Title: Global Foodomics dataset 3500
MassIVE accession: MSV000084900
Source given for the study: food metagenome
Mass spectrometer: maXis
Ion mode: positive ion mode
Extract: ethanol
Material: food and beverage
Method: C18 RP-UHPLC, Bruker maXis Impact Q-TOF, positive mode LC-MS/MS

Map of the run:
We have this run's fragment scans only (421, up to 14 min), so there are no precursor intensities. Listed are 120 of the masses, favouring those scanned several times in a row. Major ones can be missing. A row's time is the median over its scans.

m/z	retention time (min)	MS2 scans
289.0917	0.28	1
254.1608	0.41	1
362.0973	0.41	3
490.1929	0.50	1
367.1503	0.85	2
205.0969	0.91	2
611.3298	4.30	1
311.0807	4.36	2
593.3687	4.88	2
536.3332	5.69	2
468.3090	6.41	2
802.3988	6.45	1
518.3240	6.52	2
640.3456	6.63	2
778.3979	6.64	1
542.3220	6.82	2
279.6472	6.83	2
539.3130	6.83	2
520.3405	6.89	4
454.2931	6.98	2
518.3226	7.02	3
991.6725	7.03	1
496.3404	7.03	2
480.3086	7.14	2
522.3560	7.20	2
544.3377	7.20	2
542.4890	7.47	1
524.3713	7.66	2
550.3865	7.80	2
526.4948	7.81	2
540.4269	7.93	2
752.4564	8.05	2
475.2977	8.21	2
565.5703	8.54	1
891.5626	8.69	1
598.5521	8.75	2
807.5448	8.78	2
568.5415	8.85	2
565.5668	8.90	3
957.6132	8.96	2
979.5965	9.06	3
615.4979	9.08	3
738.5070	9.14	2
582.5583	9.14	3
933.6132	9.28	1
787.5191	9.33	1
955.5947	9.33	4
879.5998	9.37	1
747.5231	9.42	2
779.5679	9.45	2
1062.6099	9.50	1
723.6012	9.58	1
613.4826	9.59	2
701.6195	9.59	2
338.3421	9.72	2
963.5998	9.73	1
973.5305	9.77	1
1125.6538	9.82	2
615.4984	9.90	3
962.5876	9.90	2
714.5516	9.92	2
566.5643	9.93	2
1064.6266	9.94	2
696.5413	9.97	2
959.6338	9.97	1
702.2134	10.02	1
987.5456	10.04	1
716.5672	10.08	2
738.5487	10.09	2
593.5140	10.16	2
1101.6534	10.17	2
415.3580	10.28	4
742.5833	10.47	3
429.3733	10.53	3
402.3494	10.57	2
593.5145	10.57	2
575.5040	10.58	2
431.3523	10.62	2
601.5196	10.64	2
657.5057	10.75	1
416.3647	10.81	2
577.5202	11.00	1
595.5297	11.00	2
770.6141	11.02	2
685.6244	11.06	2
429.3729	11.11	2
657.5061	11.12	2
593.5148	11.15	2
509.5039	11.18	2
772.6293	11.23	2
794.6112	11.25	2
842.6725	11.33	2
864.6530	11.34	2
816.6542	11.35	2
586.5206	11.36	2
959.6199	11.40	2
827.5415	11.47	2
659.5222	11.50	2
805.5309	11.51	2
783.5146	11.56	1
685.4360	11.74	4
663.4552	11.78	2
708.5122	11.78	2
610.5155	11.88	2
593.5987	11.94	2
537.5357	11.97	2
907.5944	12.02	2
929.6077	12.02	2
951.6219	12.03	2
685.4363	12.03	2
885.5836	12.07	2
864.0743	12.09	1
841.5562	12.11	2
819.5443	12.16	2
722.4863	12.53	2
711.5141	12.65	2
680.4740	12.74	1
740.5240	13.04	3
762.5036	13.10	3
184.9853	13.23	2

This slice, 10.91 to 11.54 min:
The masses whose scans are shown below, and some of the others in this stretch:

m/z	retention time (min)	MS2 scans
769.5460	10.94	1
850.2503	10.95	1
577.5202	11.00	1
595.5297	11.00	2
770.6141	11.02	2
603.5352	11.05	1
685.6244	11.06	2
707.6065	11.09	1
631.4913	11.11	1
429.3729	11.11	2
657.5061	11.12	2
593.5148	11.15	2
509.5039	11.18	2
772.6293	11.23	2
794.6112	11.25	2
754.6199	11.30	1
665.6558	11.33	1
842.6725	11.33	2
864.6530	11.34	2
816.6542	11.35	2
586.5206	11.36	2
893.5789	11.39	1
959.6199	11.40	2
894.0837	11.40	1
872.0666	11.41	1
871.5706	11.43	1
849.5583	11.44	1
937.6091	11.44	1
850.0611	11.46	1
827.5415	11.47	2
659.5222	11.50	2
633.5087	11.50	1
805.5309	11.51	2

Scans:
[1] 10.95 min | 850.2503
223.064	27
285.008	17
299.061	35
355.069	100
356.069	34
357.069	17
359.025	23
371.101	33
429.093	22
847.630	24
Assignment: Likely siloxane background ion.

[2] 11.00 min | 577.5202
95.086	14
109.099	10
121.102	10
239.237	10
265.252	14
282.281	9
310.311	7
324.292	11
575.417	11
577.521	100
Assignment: Composition C37H69O4+; not identified further.

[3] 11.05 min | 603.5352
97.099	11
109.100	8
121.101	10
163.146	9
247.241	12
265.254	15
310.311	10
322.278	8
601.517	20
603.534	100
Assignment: Tentative composition C39H71O4+.

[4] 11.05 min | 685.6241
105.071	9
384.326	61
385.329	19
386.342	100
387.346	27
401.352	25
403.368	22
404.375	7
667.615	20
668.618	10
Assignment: Tentative composition C44H81N2O3+.
Possible structures for C44H80N2O3 [M+H]+ (probability):
CCCCCCCCCCCCCCCCCC(=O)NCc1cccc(CNC(=O)CCCCCCCCCCC(O)CCCCCC)c1 0.26
none of these 0.74
Peak formulas, by exact mass:
105.071 C8H9+
384.326 C26H42NO+
386.342 C26H44NO+
401.352 C26H45N2O+
403.368 C26H47N2O+
667.615 C44H79N2O2+ (loss of H2O)

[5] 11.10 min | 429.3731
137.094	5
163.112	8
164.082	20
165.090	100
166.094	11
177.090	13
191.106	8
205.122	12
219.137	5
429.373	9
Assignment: Likely formula C29H48O2 ([M+H]+, ion C29H49O2+). Likely class: Prenol lipids.
Peak formulas, by exact mass:
163.112 C11H15O+
165.090 C10H13O2+
191.106 C12H15O2+
205.122 C13H17O2+
219.137 C14H19O2+
429.373 precursor

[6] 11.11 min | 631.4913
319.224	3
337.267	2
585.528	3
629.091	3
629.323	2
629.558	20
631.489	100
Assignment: Tentative composition C37H68NaO6+. A better scan would help confirm this.

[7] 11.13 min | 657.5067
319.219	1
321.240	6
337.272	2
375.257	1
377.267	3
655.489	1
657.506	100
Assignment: Likely formula C39H70O6 ([M+Na]+, ion C39H70NaO6+).
Peak formulas, by exact mass:
321.240 C18H34NaO3+
337.272 C19H38NaO3+
377.267 C21H38NaO4+
657.506 precursor

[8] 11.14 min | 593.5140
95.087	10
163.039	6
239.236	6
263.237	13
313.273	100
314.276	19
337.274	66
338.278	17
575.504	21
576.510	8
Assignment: Tentative composition C37H69O5+.
Peak formulas, by exact mass:
163.039 C9H7O3+
239.236 C16H31O+
263.237 C18H31O+
313.273 C19H37O3+
337.274 C21H37O3+
575.504 C37H67O4+ (loss of H2O)

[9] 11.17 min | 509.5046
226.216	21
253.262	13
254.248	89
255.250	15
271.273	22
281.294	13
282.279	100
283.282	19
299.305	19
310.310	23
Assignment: Tentatively N-[2-(tetradecanoylamino)ethyl]hexadecanamide, CCCCCCCCCCCCCCCC(=O)NCCNC(=O)CCCCCCCCCCCCC or a related isomer (C32H64N2O2, [M+H]+). Likely class: Fatty Acyls.
Peak formulas, by exact mass:
226.216 C14H28NO+
254.248 C16H32NO+
282.279 C18H36NO+
299.305 C18H39N2O+
310.310 C20H40NO+

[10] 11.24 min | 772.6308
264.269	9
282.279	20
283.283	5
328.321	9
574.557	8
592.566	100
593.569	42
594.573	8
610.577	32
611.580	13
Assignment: Likely formula C44H85NO9 ([M+H]+, ion C44H86NO9+). Likely class: Sphingolipids.
Peak formulas, by exact mass:
264.269 C18H34N+
282.279 C18H36NO+
328.321 C20H42NO2+
574.557 C38H72NO2+
592.566 C38H74NO3+
610.577 C38H76NO4+

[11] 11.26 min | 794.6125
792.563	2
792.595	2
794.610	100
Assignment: Elutes with scan 10, and the two masses fit one molecule, C44H85NO9, as [M+H]+ there and [M+Na]+ here. The ion is then C44H85NNaO9+.

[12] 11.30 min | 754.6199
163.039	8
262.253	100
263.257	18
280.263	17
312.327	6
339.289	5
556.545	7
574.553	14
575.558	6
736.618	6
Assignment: Tentatively the lipid HexCer 38:2;O2 (C44H83NO8, [M+H]+).
Peak formulas, by exact mass:
163.039 C9H7O3+
262.253 C18H32N+
280.263 C18H34NO+
312.327 C20H42NO+
339.289 C21H39O3+
556.545 C38H70NO+

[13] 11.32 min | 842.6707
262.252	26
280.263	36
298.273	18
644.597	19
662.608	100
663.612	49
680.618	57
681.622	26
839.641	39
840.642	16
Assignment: Tentatively the lipid HexCer 42:2;O4 (C48H91NO10, [M+H]+).
Peak formulas, by exact mass:
280.263 C18H34NO+
644.597 C42H78NO3+
662.608 C42H80NO4+
680.618 C42H82NO5+

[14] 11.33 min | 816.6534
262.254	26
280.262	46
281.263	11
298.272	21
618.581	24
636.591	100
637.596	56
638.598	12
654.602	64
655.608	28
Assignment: Composition C46H90NO10+; not identified further.

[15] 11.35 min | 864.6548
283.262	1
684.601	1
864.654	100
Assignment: Comes out with scan 13, and together they fit one molecule, C48H91NO10, as [M+H]+ there and [M+Na]+ here. So this ion is probably C48H91NNaO10+.

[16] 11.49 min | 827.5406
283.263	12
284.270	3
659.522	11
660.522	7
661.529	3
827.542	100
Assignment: Tentative composition C46H78NNaO8P+. What was isolated is the M+1 isotope of that ion.

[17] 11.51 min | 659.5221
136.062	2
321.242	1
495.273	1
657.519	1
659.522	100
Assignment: Composition C39H72NaO6+; not identified further. A better scan would help confirm this.

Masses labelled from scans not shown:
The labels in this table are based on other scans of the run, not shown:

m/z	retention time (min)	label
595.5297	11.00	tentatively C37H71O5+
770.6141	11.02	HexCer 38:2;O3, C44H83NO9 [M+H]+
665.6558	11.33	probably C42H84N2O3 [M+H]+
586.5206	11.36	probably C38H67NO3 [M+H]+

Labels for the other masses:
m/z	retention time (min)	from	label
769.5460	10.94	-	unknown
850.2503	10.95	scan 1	probably a siloxane background ion
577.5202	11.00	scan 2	probably C37H69O4+
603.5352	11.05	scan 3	tentatively C39H71O4+
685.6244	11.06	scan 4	tentatively C44H81N2O3+
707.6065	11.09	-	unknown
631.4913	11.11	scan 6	tentatively C37H68NaO6+
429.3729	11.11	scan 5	probably C29H48O2 [M+H]+
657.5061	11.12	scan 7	probably C39H70O6 [M+Na]+
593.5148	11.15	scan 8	tentatively C37H69O5+
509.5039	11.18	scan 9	tentatively N-[2-(tetradecanoylamino)ethyl]hexadecanamide or an isomer, C32H64N2O2 [M+H]+, usually a lab contaminant
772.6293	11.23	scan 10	probably C44H85NO9 [M+H]+
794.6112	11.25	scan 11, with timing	probably [M+Na]+ of the molecule that gives 772.6293 (C44H85NO9)
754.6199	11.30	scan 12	tentatively HexCer 38:2;O2, C44H83NO8 [M+H]+
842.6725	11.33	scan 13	tentatively HexCer 42:2;O4, C48H91NO10 [M+H]+
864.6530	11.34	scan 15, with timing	probably [M+Na]+ of the molecule that gives 842.6725 (tentatively HexCer 42:2;O4)
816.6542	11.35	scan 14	probably C46H90NO10+
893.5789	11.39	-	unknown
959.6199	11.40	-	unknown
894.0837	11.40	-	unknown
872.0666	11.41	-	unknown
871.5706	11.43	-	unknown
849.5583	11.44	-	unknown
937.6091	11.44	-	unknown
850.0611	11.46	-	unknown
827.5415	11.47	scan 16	perhaps an isotope peak of C46H78NNaO8P+
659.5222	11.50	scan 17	probably C39H72NaO6+
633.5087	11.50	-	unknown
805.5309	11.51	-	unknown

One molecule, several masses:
- At 11.23 min, 2 masses probably come from one molecule, C44H85NO9: 772.6293 [M+H]+ and 794.6112 [M+Na]+.
- At 11.33 min, 2 masses probably come from one molecule, tentatively HexCer 42:2;O4 (C48H91NO10): 842.6725 [M+H]+ and 864.6530 [M+Na]+.